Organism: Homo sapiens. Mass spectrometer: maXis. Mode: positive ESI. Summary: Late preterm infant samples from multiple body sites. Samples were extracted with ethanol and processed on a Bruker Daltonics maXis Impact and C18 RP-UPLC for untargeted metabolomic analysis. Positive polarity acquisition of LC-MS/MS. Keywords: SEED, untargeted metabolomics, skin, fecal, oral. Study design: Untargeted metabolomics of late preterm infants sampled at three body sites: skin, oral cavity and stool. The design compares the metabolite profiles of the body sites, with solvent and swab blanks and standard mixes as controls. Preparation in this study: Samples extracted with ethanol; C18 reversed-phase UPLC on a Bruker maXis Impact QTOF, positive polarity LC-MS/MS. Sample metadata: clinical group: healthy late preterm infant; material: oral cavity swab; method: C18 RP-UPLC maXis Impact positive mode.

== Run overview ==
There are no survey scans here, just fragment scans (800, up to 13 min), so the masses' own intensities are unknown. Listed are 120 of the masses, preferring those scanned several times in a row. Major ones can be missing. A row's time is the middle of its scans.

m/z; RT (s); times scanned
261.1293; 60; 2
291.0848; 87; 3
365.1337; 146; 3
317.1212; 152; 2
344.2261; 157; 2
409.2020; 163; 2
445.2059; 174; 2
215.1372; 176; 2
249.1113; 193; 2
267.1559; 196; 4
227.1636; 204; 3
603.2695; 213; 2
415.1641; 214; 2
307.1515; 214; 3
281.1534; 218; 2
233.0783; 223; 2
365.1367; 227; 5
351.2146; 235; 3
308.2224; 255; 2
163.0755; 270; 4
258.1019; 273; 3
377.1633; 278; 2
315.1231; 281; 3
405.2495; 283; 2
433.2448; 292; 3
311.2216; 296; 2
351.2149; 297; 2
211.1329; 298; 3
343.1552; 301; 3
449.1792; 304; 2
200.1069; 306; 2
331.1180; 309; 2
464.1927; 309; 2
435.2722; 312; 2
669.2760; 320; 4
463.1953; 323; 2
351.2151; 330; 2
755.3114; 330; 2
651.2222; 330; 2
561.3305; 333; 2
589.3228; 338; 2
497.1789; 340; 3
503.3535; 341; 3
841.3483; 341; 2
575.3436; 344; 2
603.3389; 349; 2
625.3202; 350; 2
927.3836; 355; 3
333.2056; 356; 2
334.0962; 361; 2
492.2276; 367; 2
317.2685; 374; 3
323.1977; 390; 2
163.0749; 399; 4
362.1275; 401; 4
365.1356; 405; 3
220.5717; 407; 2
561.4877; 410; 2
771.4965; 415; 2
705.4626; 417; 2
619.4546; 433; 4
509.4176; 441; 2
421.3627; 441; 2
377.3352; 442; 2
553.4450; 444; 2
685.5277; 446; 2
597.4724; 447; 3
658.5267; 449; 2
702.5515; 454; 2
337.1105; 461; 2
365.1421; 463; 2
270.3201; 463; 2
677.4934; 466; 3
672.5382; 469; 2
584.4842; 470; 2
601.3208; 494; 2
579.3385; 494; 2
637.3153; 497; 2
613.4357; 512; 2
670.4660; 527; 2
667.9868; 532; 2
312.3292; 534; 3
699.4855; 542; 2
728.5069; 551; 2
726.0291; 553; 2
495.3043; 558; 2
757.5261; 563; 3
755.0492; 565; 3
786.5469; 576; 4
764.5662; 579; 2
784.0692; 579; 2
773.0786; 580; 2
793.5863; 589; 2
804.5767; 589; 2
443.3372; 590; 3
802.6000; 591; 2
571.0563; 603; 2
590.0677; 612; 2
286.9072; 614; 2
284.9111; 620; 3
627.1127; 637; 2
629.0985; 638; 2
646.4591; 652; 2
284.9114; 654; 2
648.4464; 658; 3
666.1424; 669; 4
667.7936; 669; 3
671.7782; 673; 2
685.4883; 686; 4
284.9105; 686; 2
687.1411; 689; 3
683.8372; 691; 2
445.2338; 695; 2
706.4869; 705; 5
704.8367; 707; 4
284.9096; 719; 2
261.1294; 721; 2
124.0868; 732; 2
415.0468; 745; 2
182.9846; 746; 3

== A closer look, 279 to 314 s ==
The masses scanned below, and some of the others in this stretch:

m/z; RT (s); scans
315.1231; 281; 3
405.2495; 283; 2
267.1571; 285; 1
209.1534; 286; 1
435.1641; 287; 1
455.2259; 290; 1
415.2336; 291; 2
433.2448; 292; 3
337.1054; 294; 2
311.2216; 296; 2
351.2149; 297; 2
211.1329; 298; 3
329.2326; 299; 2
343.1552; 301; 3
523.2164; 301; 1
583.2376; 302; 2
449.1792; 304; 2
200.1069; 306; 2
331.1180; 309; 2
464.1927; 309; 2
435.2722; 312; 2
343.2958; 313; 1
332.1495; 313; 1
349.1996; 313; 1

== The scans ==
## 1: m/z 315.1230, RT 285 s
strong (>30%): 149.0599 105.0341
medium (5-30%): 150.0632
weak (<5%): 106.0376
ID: Tentatively Diethylene glycol dibenzoate, O=C(OCCOCCOC(=O)c1ccccc1)c1ccccc1 (C18H18O5, [M+H]+).
Fragment ions:
- 149.0599 C9H9O2+
- 105.0341 C7H5O+
Candidates for C18H18O5 [M+H]+, with the chance of each:
- 56% Diethylene glycol dibenzoate, O=C(OCCOCCOC(=O)c1ccccc1)c1ccccc1
- 44% something else

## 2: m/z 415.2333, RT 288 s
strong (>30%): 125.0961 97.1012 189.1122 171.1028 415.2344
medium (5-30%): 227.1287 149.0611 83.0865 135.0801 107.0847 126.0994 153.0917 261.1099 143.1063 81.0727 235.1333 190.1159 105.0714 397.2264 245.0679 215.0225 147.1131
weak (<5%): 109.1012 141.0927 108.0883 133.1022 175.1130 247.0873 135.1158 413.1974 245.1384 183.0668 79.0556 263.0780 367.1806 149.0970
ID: Tentative composition C21H35O8+.
Fragment ions:
- 415.2344 C21H35O8+ precursor
- 245.1384 C12H21O5+
- 235.1333 C14H19O3+
- 227.1287 C12H19O4+
- 189.1122 C9H17O4+
- 175.1130 C12H15O+
- 171.1028 C9H15O3+
- 153.0917 C9H13O2+
- 143.1063 C8H15O2+
- 135.1158 C10H15+
- 135.0801 C9H11O+
- 133.1022 C10H13+
- 125.0961 C8H13O+
- 109.1012 C8H13+
- 107.0847 C8H11+
- 97.1012 C7H13+
- 83.0865 C6H11+

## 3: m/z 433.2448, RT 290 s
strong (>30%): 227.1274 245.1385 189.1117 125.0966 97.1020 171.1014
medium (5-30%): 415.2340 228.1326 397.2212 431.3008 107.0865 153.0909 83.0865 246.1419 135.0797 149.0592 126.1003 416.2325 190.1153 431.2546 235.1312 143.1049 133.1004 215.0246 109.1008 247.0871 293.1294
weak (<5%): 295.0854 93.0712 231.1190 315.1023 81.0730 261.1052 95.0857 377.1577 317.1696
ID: Likely magnesium adduct ion: MgC18H39N3O5S+.

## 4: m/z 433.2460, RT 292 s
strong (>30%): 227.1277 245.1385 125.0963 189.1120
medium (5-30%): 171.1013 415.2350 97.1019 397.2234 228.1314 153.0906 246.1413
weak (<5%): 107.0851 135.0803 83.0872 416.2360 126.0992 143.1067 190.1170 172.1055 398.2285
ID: Likely magnesium adduct ion: MgC18H39N3O5S+.

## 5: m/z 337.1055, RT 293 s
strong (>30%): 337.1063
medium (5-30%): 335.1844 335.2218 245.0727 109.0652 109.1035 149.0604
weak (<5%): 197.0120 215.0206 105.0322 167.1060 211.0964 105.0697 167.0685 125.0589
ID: Tentative composition C18H18NaO5+. This scan alone may not settle the call.

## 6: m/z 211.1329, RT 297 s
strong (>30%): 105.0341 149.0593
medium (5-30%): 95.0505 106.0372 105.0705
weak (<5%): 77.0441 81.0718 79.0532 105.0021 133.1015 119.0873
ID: Ion C12H19O3+, likely [M+H]+ of C12H18O3; structure open. This scan alone may not settle the call.
Fragment ions:
- 149.0593 C9H9O2+
- 105.0705 C8H9+
- 105.0341 C7H5O+
- 95.0505 C6H7O+

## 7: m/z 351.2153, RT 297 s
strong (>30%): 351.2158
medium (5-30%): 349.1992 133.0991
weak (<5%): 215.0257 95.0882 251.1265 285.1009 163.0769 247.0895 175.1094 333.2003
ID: The ion is C20H31O5+. This scan alone may not settle the call.

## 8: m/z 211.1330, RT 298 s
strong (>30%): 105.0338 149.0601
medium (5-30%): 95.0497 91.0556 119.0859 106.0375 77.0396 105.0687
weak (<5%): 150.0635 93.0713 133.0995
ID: Ion C12H19O3+, likely [M+H]+ of C12H18O3; structure open. This scan alone may not settle the call.
Fragment ions:
- 149.0601 C9H9O2+
- 119.0859 C9H11+
- 105.0687 C8H9+
- 105.0338 C7H5O+
- 95.0497 C6H7O+
- 93.0713 C7H9+
- 91.0556 C7H7+
- 77.0396 C6H5+

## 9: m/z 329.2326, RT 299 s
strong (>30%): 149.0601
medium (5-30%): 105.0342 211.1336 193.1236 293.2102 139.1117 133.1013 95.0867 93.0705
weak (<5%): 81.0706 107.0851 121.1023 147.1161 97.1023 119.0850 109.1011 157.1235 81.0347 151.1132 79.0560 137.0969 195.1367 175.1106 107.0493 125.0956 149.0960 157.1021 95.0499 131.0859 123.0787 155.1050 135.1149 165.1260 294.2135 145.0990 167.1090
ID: Tentatively the lipid FA 18:2;O3 (C18H32O5, [M+H]+).
Fragment ions:
- 293.2102 C18H29O3+
- 211.1336 C12H19O3+
- 149.0601 C9H9O2+
- 147.1161 C11H15+
- 139.1117 C9H15O+
- 133.1013 C10H13+
- 121.1023 C9H13+
- 119.0850 C9H11+
- 107.0851 C8H11+
- 105.0342 C7H5O+
- 97.1023 C7H13+
- 95.0867 C7H11+
- 93.0705 C7H9+
- 81.0706 C6H9+

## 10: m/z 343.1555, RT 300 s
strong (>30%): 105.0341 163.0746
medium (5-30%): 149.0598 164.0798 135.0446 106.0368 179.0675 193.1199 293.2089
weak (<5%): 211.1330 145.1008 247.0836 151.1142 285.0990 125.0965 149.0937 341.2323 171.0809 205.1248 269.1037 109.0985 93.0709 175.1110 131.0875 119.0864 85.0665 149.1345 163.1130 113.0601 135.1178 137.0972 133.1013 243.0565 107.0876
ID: Ion C20H23O5+, likely [M+H]+ of C20H22O5; structure open.
Fragment ions:
- 211.1330 C12H19O3+
- 193.1199 C12H17O2+
- 163.0746 C10H11O2+
- 149.0598 C9H9O2+
- 145.1008 C11H13+
- 135.0446 C8H7O2+
- 105.0341 C7H5O+

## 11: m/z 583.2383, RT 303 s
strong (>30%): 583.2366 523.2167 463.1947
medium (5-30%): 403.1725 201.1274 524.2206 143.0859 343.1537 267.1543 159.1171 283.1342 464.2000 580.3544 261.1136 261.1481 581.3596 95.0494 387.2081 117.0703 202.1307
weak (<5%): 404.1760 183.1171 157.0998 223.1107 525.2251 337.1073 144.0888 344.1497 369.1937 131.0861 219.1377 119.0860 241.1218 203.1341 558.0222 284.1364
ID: Ion C26H40NaO13+, likely [M+Na]+ of C26H40O13; structure open. This scan alone may not settle the call.
Fragment ions:
- 583.2366 C26H40NaO13+ precursor
- 403.1725 C20H28NaO7+
- 369.1937 C19H29O7+
- 343.1537 C18H24NaO5+
- 337.1073 C11H22NaO10+
- 283.1342 C18H19O3+
- 267.1543 C13H24NaO4+
- 261.1136 C15H17O4+
- 201.1274 C14H17O+
- 183.1171 C14H15+
- 159.1171 C12H15+
- 143.0859 C11H11+
- 131.0861 C10H11+
- 117.0703 C9H9+
- 95.0494 C6H7O+

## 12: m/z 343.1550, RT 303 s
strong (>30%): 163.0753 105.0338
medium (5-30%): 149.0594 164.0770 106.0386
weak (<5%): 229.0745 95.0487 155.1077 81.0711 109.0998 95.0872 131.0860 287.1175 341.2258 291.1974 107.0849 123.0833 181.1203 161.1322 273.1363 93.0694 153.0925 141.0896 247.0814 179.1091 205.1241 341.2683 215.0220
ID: Tentatively Di(propylene glycol) dibenzoate, CC(COCC(C)OC(=O)c1ccccc1)OC(=O)c1ccccc1 (C20H22O5, [M+H]+). Likely class: Benzene and substituted derivatives.
Fragment ions:
- 163.0753 C10H11O2+
- 149.0594 C9H9O2+
- 105.0338 C7H5O+
Candidates for C20H22O5 [M+H]+, with the chance of each:
- 59% Di(propylene glycol) dibenzoate, CC(COCC(C)OC(=O)c1ccccc1)OC(=O)c1ccccc1
- 11% 2-(2-benzoyloxypropoxy)propyl benzoate, CC(COC(=O)c1ccccc1)OCC(C)OC(=O)c1ccccc1
- 10% 3-(3-benzoyloxypropoxy)propyl benzoate, O=C(OCCCOCCCOC(=O)c1ccccc1)c1ccccc1
- 9% 2-(1-benzoyloxypropan-2-yloxy)propyl benzoate, CC(COC(=O)c1ccccc1)OC(C)COC(=O)c1ccccc1
- 11% something else

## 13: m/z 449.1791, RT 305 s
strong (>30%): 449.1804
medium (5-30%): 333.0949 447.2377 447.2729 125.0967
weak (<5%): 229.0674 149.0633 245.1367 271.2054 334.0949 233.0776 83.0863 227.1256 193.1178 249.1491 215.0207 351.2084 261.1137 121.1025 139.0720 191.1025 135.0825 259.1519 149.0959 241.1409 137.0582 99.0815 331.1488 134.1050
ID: Tentative composition C21H30NaO9+. This scan alone may not settle the call.
Fragment ions:
- 449.1804 C21H30NaO9+ precursor
- 333.0949 C15H18NaO7+
- 331.1488 C17H24NaO5+
- 261.1137 C15H17O4+
- 249.1491 C15H21O3+
- 193.1178 C10H18NaO2+
- 191.1025 C10H16NaO2+
- 149.0959 C10H13O+
- 139.0720 C6H12NaO2+
- 125.0967 C8H13O+
- 121.1025 C9H13+
- 99.0815 C6H11O+
- 83.0863 C6H11+

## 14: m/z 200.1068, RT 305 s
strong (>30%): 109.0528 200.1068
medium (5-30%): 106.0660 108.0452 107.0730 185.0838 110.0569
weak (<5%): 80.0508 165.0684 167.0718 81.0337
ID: Tentatively 3-(4-methylanilino)phenol, Cc1ccc(Nc2cccc(O)c2)cc1 or a related isomer (C13H13NO, [M+H]+). Likely class: Benzene and substituted derivatives.
Fragment ions:
- 200.1068 C13H14NO+ precursor
- 108.0452 C6H6NO+
- 106.0660 C7H8N+
- 80.0508 C5H6N+

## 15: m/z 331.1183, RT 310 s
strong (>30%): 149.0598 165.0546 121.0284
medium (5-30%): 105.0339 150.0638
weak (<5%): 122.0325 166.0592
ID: Ion C18H19O6+, likely [M+H]+ of C18H18O6; structure open. Likely class: Benzene and substituted derivatives. This scan alone may not settle the call.
Fragment ions:
- 165.0546 C9H9O3+
- 149.0598 C9H9O2+
- 121.0284 C7H5O2+
- 105.0339 C7H5O+
Candidates for C18H18O6 [M+H]+, with the chance of each:
- 15% O=C(OCCOCCOC(=O)c1ccc(O)cc1)c1ccccc1 (in silico)
- 6% O=C(OCCOCCOC(=O)c1ccccc1O)c1ccccc1 (in silico)
- 79% something else

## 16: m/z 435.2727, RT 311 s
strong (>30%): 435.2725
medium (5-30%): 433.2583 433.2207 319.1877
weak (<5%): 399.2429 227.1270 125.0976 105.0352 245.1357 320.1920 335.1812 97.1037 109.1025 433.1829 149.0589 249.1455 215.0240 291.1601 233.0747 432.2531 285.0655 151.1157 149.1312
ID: Tentative composition C25H39O6+. This ion alone may not settle the call.

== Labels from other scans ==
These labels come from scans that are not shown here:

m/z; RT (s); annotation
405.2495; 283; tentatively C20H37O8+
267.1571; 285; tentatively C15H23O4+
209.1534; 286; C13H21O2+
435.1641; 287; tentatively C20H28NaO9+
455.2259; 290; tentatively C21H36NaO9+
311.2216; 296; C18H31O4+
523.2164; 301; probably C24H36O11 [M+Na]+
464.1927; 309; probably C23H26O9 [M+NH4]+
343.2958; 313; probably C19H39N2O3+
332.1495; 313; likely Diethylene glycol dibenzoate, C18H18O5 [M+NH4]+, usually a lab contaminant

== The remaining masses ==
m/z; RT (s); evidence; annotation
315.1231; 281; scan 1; tentatively Diethylene glycol dibenzoate, C18H18O5 [M+H]+, usually a lab contaminant
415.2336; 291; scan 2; tentatively C21H35O8+
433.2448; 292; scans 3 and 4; probably a magnesium adduct ion
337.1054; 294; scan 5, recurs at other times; tentatively C18H18NaO5+ (perhaps background, or a peak's tail)
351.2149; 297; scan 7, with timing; probably C20H31O5+, though it may just be [M+Na]+ of the molecule that gives 329.2326 (tentatively FA 18:2;O3)
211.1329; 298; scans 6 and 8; probably C12H18O3 [M+H]+
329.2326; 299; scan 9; tentatively FA 18:2;O3, C18H32O5 [M+H]+
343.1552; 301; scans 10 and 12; tentatively Di(propylene glycol) dibenzoate, C20H22O5 [M+H]+, usually a lab contaminant
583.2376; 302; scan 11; probably C26H40O13 [M+Na]+
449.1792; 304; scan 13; tentatively C21H30NaO9+
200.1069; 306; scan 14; tentatively 3-(4-methylanilino)phenol or an isomer, C13H13NO [M+H]+
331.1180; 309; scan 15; probably C18H18O6 [M+H]+
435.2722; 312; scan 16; tentatively C25H39O6+
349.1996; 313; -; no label